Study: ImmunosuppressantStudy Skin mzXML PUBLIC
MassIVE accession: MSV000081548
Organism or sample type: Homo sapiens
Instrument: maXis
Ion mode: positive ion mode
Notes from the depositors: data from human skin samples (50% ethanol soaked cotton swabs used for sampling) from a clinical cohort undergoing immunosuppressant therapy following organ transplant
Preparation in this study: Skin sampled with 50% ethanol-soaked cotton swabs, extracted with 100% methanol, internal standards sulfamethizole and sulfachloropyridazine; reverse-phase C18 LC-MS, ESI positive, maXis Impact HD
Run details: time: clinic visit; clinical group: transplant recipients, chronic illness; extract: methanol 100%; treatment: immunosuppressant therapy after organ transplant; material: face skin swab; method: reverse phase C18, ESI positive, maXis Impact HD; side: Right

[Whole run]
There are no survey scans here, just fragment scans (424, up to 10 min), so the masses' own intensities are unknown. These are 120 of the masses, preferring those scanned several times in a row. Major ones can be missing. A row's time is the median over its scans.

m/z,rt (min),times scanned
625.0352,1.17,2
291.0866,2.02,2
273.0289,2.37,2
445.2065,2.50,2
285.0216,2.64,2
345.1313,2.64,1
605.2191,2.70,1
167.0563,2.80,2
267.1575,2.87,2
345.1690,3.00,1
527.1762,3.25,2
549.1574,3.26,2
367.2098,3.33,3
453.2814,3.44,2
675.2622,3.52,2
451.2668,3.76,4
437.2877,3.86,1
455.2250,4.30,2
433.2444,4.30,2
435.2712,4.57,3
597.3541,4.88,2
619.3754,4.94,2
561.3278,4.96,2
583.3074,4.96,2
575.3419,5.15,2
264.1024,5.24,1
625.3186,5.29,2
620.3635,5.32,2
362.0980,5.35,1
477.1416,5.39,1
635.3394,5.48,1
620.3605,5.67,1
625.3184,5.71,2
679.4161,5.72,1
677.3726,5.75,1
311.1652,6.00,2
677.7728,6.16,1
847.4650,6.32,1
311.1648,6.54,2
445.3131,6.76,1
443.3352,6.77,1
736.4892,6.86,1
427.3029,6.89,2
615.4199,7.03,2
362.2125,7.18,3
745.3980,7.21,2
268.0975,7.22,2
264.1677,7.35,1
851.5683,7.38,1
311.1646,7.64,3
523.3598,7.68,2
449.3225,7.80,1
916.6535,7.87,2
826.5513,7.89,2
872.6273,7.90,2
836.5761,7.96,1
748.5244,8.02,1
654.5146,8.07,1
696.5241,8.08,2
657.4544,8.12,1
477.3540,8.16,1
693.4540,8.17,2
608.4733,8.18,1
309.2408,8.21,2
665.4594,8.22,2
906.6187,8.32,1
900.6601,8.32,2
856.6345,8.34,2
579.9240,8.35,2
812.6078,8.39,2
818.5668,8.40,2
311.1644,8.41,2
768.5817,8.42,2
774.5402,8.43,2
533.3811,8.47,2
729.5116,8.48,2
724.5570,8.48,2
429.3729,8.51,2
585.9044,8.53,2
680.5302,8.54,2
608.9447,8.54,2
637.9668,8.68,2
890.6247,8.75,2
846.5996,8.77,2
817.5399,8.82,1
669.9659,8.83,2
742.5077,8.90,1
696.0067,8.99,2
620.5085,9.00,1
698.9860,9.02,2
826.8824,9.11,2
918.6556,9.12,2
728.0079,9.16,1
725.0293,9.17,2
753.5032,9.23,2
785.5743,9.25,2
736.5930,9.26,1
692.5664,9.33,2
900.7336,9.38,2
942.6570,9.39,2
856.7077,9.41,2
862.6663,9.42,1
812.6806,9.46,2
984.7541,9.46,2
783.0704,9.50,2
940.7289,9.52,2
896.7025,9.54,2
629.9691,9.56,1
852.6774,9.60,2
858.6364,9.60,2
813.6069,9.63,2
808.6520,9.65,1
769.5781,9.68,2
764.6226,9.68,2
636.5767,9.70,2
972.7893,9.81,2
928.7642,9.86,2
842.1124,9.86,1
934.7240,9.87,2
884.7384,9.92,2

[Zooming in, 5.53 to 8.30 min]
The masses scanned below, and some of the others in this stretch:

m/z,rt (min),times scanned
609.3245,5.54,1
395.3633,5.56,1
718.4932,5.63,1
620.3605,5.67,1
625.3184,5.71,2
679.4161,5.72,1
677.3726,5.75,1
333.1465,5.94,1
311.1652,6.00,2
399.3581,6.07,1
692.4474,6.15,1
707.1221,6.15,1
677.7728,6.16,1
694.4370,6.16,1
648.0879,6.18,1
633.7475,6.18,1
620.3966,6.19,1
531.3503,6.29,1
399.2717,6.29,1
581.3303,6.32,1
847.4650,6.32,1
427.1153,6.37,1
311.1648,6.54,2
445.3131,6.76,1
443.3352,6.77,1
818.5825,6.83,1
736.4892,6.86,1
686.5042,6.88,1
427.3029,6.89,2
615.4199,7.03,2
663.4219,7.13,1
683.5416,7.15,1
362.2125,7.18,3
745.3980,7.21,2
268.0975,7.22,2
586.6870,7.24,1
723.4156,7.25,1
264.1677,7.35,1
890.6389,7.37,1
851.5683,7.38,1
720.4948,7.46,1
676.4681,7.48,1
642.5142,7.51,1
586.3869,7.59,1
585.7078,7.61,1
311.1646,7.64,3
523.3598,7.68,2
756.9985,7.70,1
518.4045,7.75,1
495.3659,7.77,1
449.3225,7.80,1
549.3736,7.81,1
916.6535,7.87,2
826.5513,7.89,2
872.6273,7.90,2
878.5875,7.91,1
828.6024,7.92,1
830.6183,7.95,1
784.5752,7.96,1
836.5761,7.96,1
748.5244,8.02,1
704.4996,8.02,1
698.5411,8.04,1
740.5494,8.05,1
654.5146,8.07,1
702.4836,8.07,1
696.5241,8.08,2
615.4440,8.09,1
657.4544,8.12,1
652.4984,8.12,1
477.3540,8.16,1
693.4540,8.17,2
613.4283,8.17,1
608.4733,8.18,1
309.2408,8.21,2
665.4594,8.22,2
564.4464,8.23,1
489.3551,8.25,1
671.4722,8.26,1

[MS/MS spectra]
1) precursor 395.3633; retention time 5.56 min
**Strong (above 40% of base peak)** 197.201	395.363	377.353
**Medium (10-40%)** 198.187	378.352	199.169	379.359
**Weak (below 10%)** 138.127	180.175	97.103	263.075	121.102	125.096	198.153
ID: Ion formula C24H47N2O2+; adduct and structure open.
Assigned peaks:
  121.102 = C9H13+
  125.096 = C8H13O+
  138.127 = C9H16N+
  180.175 = C12H22N+
  197.201 = C12H25N2+
  199.169 = C12H23O2+
  377.353 = C24H45N2O+ (loss of H2O)
  395.363 = C24H47N2O2+ precursor
Possible structures for C24H46N2O2 [M+H]+ (probability):
  1,14-diazacyclohexacosane-2,15-dione, O=C1CCCCCCCCCCCNC(=O)CCCCCCCCCCCN1 20%
  none of these 80%

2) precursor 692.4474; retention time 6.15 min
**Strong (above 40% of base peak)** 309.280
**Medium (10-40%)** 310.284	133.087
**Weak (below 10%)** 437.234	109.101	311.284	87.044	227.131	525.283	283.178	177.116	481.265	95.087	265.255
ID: Low-mass fragments fit 133.087 C6H13O3+, 109.101 C8H13+, 95.087 C7H11+, 87.044 C4H7O2+. Often a marker: 133.087 (polyethylene glycol unit); isomers are possible. No confident formula. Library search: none.

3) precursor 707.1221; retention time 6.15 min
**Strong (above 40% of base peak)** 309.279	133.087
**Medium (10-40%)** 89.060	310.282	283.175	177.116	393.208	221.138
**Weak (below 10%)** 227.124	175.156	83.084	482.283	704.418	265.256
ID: Low-mass fragments fit 133.087 C6H13O3+, 89.060 C4H9O2+. Often a marker: 133.087 (polyethylene glycol unit), 89.060 (polyethylene glycol unit); isomers are possible. No confident formula. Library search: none.

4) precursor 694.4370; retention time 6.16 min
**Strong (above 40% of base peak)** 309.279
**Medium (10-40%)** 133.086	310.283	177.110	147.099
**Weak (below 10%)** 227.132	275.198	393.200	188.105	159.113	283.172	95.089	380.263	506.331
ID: No confident formula. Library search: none.

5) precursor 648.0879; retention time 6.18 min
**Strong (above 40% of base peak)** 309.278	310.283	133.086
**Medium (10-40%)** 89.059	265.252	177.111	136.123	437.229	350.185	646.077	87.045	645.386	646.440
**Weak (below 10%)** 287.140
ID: Low-mass fragments fit 133.086 C6H13O3+, 89.059 C4H9O2+. Often a marker: 133.086 (polyethylene glycol unit), 89.059 (polyethylene glycol unit); isomers are possible. No confident formula. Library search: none.

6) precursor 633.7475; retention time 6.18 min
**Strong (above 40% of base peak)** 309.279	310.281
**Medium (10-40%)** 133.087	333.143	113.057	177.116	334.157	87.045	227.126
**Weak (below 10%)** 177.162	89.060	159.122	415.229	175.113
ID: Low-mass fragments fit 89.060 C4H9O2+, 87.045 C4H7O2+. No confident formula. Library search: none.

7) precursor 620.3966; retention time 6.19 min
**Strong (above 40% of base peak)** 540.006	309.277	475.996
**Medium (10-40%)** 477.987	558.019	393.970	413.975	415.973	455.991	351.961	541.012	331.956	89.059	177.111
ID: Low-mass fragments fit 89.059 C4H9O2+. No confident formula. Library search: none.

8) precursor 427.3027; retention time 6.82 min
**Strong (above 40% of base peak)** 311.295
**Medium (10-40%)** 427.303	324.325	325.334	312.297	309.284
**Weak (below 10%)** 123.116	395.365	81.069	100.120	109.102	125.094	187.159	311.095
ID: Likely formula C22H44O6 ([M+Na]+, ion C22H44NaO6+). Class: Glycerolipids. Another ion of the same compound would help confirm this.
Assigned peaks:
  81.069 = C6H9+
  109.102 = C8H13+
  123.116 = C9H15+
  125.094 = C6H14NaO+
  311.295 = C20H39O2+
  427.303 = C22H44NaO6+ precursor

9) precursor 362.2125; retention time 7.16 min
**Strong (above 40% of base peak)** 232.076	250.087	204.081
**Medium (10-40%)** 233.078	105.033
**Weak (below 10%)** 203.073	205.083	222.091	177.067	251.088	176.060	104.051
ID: C24H27NO2, seen as [M+H]+; assigned to Octocrylene, CCCCC(CC)COC(=O)C(C#N)=C(c1ccccc1)c1ccccc1. Class: Benzene and substituted derivatives.
Assigned peaks:
  105.033 = C7H5O+
  204.081 = C15H10N+ from *C(C#N)=C(c1ccccc1)c1ccccc1
  222.091 = C15H12NO+
  232.076 = C16H10NO+ from *C(=O)C(C#N)=C(c1ccccc1)c1ccccc1
  250.087 = C16H12NO2+ from *OC(=O)C(C#N)=C(c1ccccc1)c1ccccc1
Possible structures for C24H27NO2 [M+H]+ (probability):
  Octocrylene, CCCCC(CC)COC(=O)C(C#N)=C(c1ccccc1)c1ccccc1 95%
  none of these 5%

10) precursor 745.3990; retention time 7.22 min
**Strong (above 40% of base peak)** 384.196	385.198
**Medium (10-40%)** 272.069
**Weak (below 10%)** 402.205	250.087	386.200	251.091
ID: Comes out with scan 9, and the two masses fit one molecule, C24H27NO2, as [M+H]+ there and [2M+Na]+ here. The ion is then C48H54N2NaO4+.
Assigned peaks:
  250.087 = C16H12NO2+

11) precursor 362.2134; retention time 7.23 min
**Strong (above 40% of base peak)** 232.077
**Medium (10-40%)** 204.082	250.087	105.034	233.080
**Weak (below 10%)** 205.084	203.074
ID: [M+H]+, C24H27NO2, c1ccc(C(=C(C#N)C(=O)OCC(CC)CCCC)c2ccccc2)cc1, Octocrylene [level 2].
Assigned peaks:
  105.034 = C7H5O+
  204.082 = C15H10N+ from *C(C#N)=C(c1ccccc1)c1ccccc1
  232.077 = C16H10NO+ from *C(=O)C(C#N)=C(c1ccccc1)c1ccccc1
  250.087 = C16H12NO2+ from *OC(=O)C(C#N)=C(c1ccccc1)c1ccccc1

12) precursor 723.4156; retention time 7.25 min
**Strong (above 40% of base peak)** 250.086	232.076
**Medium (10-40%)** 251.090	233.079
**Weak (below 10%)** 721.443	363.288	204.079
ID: Elutes with scan 9, and the two masses fit one molecule, C24H27NO2, as [M+H]+ there and [2M+H]+ here. The ion is then C48H55N2O4+.
Assigned peaks:
  232.076 = C16H10NO+
  250.086 = C16H12NO2+
  363.288 = C23H39O3+

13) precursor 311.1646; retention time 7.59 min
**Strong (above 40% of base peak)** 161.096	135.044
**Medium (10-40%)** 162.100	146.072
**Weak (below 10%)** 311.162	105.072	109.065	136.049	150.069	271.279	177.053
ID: Level 2: Avobenzone | C20H22O3 | [M+H]+ | COc1ccc(C(=O)CC(=O)c2ccc(C(C)(C)C)cc2)cc1 Isomers are not excluded. Belongs to Linear 1,3-diarylpropanoids.
Assigned peaks:
  109.065 = C7H9O+ from *c1ccc(OC)cc1
  135.044 = C8H7O2+ methylenedioxybenzyl or methoxybenzoyl
  146.072 = C10H10O+•
  161.096 = C11H13O+ from *C(=O)c1ccc(C(C)(C)C)cc1
  311.162 = C20H23O3+ precursor

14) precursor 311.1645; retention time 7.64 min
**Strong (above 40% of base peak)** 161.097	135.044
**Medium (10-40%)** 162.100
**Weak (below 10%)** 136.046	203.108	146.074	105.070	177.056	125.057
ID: [M+H]+ of Avobenzone (C20H22O3); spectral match. COc1ccc(C(=O)CC(=O)c2ccc(C(C)(C)C)cc2)cc1.
Assigned peaks:
  105.070 = C8H9+
  135.044 = C8H7O2+ methylenedioxybenzyl or methoxybenzoyl
  161.097 = C11H13O+ from *C(=O)c1ccc(C(C)(C)C)cc1
  203.108 = C13H15O2+ from *C(=O)CC(=O)c1ccc(C(C)(C)C)cc1

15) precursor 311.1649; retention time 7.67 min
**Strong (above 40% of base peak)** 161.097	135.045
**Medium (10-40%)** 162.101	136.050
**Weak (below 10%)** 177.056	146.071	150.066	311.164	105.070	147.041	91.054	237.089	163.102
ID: [M+H]+, C20H22O3, COc1ccc(C(=O)CC(=O)c2ccc(C(C)(C)C)cc2)cc1, Avobenzone [level 2].
Assigned peaks:
  91.054 = C7H7+
  105.070 = C8H9+
  135.045 = C8H7O2+ methylenedioxybenzyl or methoxybenzoyl
  161.097 = C11H13O+ from *C(=O)c1ccc(C(C)(C)C)cc1
  311.164 = C20H23O3+ precursor

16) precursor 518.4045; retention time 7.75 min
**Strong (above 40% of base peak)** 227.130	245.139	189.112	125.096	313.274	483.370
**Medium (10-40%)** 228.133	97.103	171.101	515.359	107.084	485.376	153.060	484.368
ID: Ion formula C28H56NO7+; adduct and structure open. Class: Glycerolipids.
Assigned peaks:
  125.096 = C8H13O+
  171.101 = C9H15O3+
  189.112 = C9H17O4+
  227.130 = C15H17NO+•
  245.139 = C12H21O5+
  313.274 = C19H37O3+
  483.370 = C28H51O6+ (loss of H2O + NH3)

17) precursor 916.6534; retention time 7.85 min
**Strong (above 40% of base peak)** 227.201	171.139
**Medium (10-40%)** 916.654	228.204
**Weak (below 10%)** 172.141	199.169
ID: Likely formula C46H90O16 ([M+NH4]+, ion C46H94NO16+).
Assigned peaks:
  171.139 = C10H19O2+
  199.169 = C12H23O2+
  227.201 = C14H27O2+
  916.654 = C46H94NO16+ precursor
Possible structures for C46H90O16 [M+NH4]+ (probability):
  CCCCCCCCCCCC(=O)OCCOCCOCCOCCOCCOCCOCCOCCOCCOCCOCCOCCOCCOC(=O)CCCCCCC (in silico) 22%
  none of these 78%

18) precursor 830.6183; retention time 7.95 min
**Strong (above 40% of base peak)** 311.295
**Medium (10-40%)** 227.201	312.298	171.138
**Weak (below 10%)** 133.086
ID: Likely formula C42H84O14 ([M+NH4]+, ion C42H88NO14+).
Assigned peaks:
  133.086 = C6H13O3+
  171.138 = C10H19O2+
  227.201 = C14H27O2+
  311.295 = C20H39O2+
Possible structures for C42H84O14 [M+NH4]+ (probability):
  CCCCCCCCCCCCCCCCCC(=O)OCCOCCOCCOCCOCCOCCOCCOCCOCCOCCOCCOCCO 49%
  CC(CCC(C(=O)OCCOCCOCCOCCOCCOCCOCCOCCOCCOCCOCCOCCO)C(C)CC(C)(C)C)CC(C)(C)C 3%
  none of these 48%

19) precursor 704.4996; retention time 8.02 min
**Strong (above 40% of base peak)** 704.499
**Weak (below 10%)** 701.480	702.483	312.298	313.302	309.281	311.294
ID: Best ion formula, uncertain: C36H72NaO11+. The selected precursor is its M+1 isotope peak.

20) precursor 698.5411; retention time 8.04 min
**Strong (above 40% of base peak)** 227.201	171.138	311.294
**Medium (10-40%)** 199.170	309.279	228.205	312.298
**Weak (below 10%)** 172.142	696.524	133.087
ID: Best ion formula, uncertain: C36H76NO11+.
Assigned peaks:
  171.138 = C10H19O2+
  199.170 = C12H23O2+
  227.201 = C14H27O2+
  309.279 = C20H37O2+
  311.294 = C20H39O2+

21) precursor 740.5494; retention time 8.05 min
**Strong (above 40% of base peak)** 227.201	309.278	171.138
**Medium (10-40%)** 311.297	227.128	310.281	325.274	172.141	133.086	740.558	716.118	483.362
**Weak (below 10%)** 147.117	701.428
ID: Best ion formula, uncertain: C38H78NO12+.
Assigned peaks:
  133.086 = C6H13O3+
  147.117 = C11H15+
  171.138 = C10H19O2+
  227.128 = C12H19O4+
  227.201 = C14H27O2+
  309.278 = C20H37O2+
  325.274 = C20H37O3+
  740.558 = C38H78NO12+ precursor
Possible structures for C38H74O12 [M+NH4]+ (probability):
  CCCCCCCCC=CCCCCCCCC(=O)OCCOCCOCCOCCOCCOCCOCCOCCOCCOCCO (in silico) 6%
  CCCCCCCCCCCC(=O)OCCOCCOCCOCCOCCOCCOCCOCCOCCOC(=O)CCCCCCC 4%
  none of these 90%

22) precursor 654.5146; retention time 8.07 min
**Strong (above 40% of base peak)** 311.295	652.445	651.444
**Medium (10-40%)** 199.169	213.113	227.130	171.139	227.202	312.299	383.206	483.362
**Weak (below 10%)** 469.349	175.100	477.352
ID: Tentatively CCCCCCCCCCCCCCCCCC(=O)OCCOCCOCCOCCOCCOCCOCCOCCO or a related isomer (C34H68O10, [M+NH4]+). Class: Fatty Acyls.
Assigned peaks:
  199.169 = C12H23O2+
  213.113 = C11H17O4+
  227.130 = C15H17NO+•
  311.295 = C20H39O2+

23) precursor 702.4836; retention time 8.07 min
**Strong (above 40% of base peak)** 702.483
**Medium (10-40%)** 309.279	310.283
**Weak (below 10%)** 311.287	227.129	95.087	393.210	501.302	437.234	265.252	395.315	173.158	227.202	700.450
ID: Best ion formula, uncertain: C36H70NaO11+. The selected precursor is its M+1 isotope peak.

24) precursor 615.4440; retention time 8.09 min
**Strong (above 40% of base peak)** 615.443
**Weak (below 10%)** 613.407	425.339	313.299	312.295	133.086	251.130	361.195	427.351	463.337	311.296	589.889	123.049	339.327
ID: Ion formula C32H64NaO9+; adduct and structure open. Another ion of the same compound would help confirm this.

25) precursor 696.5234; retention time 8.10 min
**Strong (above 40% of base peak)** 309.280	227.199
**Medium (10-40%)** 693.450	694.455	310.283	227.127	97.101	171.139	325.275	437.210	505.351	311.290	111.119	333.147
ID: Tentatively CCCCCCCCCCCC(=O)OCCOCCOCCOCCOCCOCCOCCOCCOC(=O)CCCCCCC or a related isomer (C36H70O11, [M+NH4]+). Class: Fatty Acyls. This scan alone may not settle the call.
Assigned peaks:
  97.101 = C7H13+
  171.139 = C10H19O2+
  227.127 = C12H19O4+
  227.199 = C14H27O2+
  309.280 = C20H37O2+
  325.275 = C20H37O3+

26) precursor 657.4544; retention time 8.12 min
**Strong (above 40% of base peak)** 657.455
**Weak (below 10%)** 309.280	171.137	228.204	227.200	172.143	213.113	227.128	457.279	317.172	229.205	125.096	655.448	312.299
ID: Best ion formula, uncertain: C36H65O10+.
Assigned peaks:
  125.096 = C8H13O+
  171.137 = C10H19O2+
  213.113 = C11H17O4+
  227.128 = C12H19O4+
  227.200 = C14H27O2+
  309.280 = C20H37O2+
  457.279 = C24H41O8+

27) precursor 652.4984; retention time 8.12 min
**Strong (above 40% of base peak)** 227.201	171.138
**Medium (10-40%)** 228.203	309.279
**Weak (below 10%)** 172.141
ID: Tentatively CCCCCCCCCCCC(=O)OCCOCCOCCOCCOCCOCCOCCOC(=O)CCCCCCC or a related isomer (C34H66O10, [M+NH4]+). Class: Fatty Acyls.
Assigned peaks:
  171.138 = C10H19O2+
  227.201 = C14H27O2+
  309.279 = C20H37O2+

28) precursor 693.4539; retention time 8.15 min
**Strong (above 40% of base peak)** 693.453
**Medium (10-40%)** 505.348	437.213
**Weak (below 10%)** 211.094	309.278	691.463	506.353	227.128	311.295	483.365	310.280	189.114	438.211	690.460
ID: Best ion formula, uncertain: C37H66NaO10+.
Assigned peaks:
  211.094 = C9H16NaO4+
  227.128 = C12H19O4+
  311.295 = C20H39O2+
  437.213 = C21H34NaO8+
  483.365 = C26H52NaO6+
  505.348 = C28H50NaO6+
  693.453 = C37H66NaO10+ precursor

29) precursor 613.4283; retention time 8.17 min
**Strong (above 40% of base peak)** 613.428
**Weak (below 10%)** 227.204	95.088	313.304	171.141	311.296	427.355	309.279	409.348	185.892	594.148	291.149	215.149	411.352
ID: Ion formula C32H62NaO9+; adduct and structure open. Another ion of the same compound would help confirm this.

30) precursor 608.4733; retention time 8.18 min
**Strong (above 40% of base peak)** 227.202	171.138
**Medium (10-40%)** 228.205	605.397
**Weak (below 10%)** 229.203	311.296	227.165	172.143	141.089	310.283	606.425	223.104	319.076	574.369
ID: Tentatively CCCCCCCCCCCC(=O)OCCOCCOCCOCCOCCOCCOC(=O)CCCCCCC or a related isomer (C32H62O9, [M+NH4]+). This scan alone may not settle the call.
Assigned peaks:
  171.138 = C10H19O2+
  227.165 = C13H23O3+
  227.202 = C14H27O2+
  311.296 = C20H39O2+

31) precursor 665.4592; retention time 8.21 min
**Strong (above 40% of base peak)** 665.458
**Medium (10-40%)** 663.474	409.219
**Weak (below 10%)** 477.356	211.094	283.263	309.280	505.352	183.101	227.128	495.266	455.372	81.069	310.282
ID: Ion formula C36H66NaO9+; adduct and structure open.
Assigned peaks:
  183.101 = C10H15O3+
  211.094 = C9H16NaO4+
  227.128 = C12H19O4+
  283.263 = C18H35O2+
  309.280 = C20H37O2+
  409.219 = C20H34NaO7+
  505.352 = C28H50NaO6+
  665.458 = C36H66NaO9+ precursor

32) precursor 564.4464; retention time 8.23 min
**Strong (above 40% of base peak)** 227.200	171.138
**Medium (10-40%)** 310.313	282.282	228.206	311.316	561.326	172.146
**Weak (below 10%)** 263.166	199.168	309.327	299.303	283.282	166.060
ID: Tentatively CCCCCCCCCCCC(=O)OCCOCCOCCOCCOCCOC(=O)CCCCCCC or a related isomer (C30H58O8, [M+NH4]+). This scan alone may not settle the call.
Assigned peaks:
  171.138 = C10H19O2+
  227.200 = C14H27O2+

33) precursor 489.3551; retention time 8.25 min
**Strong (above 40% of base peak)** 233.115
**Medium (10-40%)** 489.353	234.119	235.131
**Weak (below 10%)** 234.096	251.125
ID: Likely formula C28H50O5 ([M+Na]+, ion C28H50NaO5+). This scan alone may not settle the call.
Assigned peaks:
  233.115 = C12H18NaO3+
  235.131 = C12H20NaO3+
  251.125 = C12H20NaO4+
  489.353 = C28H50NaO5+ precursor

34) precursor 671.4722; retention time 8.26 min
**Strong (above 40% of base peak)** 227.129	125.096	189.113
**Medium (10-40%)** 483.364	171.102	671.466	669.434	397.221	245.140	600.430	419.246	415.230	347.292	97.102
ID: Best ion formula, uncertain: C37H67O10+. This scan alone may not settle the call.

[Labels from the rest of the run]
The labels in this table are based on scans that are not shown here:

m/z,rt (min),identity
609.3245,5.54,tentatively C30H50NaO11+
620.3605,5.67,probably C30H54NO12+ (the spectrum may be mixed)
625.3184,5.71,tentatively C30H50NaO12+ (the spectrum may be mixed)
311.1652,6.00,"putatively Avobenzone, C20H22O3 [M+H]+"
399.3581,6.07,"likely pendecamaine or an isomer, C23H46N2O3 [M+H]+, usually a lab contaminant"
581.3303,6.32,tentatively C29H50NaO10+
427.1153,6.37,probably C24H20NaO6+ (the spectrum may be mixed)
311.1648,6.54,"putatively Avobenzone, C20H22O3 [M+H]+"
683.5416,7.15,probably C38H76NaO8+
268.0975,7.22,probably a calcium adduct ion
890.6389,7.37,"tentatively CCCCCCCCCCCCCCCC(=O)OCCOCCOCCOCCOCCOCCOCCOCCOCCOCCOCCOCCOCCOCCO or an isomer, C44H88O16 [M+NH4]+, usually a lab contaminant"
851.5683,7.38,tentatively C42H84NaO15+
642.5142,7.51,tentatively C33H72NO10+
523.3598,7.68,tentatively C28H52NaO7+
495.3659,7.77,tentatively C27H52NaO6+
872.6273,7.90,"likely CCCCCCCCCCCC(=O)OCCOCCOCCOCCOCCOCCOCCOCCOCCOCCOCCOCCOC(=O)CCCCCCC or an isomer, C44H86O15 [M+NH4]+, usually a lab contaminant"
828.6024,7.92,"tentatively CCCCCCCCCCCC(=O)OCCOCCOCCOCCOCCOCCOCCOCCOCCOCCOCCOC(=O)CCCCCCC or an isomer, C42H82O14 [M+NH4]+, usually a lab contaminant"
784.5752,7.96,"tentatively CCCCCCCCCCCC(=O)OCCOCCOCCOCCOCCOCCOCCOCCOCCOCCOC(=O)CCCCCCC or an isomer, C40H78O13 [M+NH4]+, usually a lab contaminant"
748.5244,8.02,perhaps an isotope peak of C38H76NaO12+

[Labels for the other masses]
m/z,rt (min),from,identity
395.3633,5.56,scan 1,C24H47N2O2+
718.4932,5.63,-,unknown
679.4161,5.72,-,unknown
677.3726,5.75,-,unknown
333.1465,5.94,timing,probably [M+Na]+ of the molecule that gives 311.1652 (putatively Avobenzone)
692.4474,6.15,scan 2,unknown
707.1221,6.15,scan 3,unknown
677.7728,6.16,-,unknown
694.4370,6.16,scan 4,unknown
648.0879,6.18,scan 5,unknown
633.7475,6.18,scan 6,unknown
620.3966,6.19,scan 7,unknown
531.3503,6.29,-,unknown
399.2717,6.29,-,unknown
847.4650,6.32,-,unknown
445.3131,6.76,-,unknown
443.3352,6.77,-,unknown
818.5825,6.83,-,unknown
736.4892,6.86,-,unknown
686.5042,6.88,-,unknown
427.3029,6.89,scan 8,probably C22H44O6 [M+Na]+
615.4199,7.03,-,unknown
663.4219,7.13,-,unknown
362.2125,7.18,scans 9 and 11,"Octocrylene, C24H27NO2 [M+H]+, usually a lab contaminant"
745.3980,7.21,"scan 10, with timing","probably [2M+Na]+ of the molecule that gives 362.2125 (Octocrylene), usually a lab contaminant"
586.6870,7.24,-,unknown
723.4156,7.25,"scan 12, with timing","probably [2M+H]+ of the molecule that gives 362.2125 (Octocrylene), usually a lab contaminant"
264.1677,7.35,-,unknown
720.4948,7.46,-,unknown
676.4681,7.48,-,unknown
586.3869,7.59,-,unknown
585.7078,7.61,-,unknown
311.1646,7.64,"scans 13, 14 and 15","putatively Avobenzone, C20H22O3 [M+H]+"
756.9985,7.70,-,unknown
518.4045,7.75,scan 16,C28H56NO7+
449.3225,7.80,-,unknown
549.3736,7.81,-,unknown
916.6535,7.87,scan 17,"probably C46H90O16 [M+NH4]+, in a PEG-type series, so probably a contaminant"
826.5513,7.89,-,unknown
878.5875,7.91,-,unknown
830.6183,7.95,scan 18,probably C42H84O14 [M+NH4]+
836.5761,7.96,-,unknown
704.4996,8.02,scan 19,perhaps an isotope peak of C36H72NaO11+
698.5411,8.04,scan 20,tentatively C36H76NO11+
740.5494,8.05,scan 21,"tentatively C38H78NO12+, in a PEG-type series, so probably a contaminant"
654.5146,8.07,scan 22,"tentatively CCCCCCCCCCCCCCCCCC(=O)OCCOCCOCCOCCOCCOCCOCCOCCO or an isomer, C34H68O10 [M+NH4]+, usually a lab contaminant"
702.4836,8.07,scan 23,perhaps an isotope peak of C36H70NaO11+
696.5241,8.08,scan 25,"tentatively CCCCCCCCCCCC(=O)OCCOCCOCCOCCOCCOCCOCCOCCOC(=O)CCCCCCC or an isomer, C36H70O11 [M+NH4]+, usually a lab contaminant"
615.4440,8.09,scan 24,probably C32H64NaO9+
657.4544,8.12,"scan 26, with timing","tentatively C36H65O10+, though it may just be [M+Na]+ of the molecule that gives 652.4984 (C34H66O10), usually a lab contaminant"
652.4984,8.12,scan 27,"tentatively CCCCCCCCCCCC(=O)OCCOCCOCCOCCOCCOCCOCCOC(=O)CCCCCCC or an isomer, C34H66O10 [M+NH4]+, usually a lab contaminant"
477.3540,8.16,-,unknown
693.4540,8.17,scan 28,tentatively C37H66NaO10+
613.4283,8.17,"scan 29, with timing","probably [M+Na]+ of the molecule that gives 608.4733 (C32H62O9), usually a lab contaminant"
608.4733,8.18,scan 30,"tentatively CCCCCCCCCCCC(=O)OCCOCCOCCOCCOCCOCCOC(=O)CCCCCCC or an isomer, C32H62O9 [M+NH4]+, usually a lab contaminant"
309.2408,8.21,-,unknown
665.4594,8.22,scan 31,C36H66NaO9+
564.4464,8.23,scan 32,"tentatively CCCCCCCCCCCC(=O)OCCOCCOCCOCCOCCOC(=O)CCCCCCC or an isomer, C30H58O8 [M+NH4]+, usually a lab contaminant"
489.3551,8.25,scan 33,probably C28H50O5 [M+Na]+
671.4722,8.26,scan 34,tentatively C37H67O10+

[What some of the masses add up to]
- At 6.00 min, 2 masses probably come from one molecule, putatively Avobenzone (C20H22O3): 311.1652 [M+H]+ and 333.1465 [M+Na]+.
- At 7.18 min, 3 masses probably come from one molecule, Octocrylene (C24H27NO2), usually a lab contaminant: 362.2125 [M+H]+, 723.4156 [2M+H]+ and 745.3980 [2M+Na]+.
- At 8.18 min, 2 masses probably come from one molecule, tentatively CCCCCCCCCCCC(=O)OCCOCCOCCOCCOCCOCCOC(=O)CCCCCCC or an isomer (C32H62O9), usually a lab contaminant: 608.4733 [M+NH4]+ and 613.4283 [M+Na]+.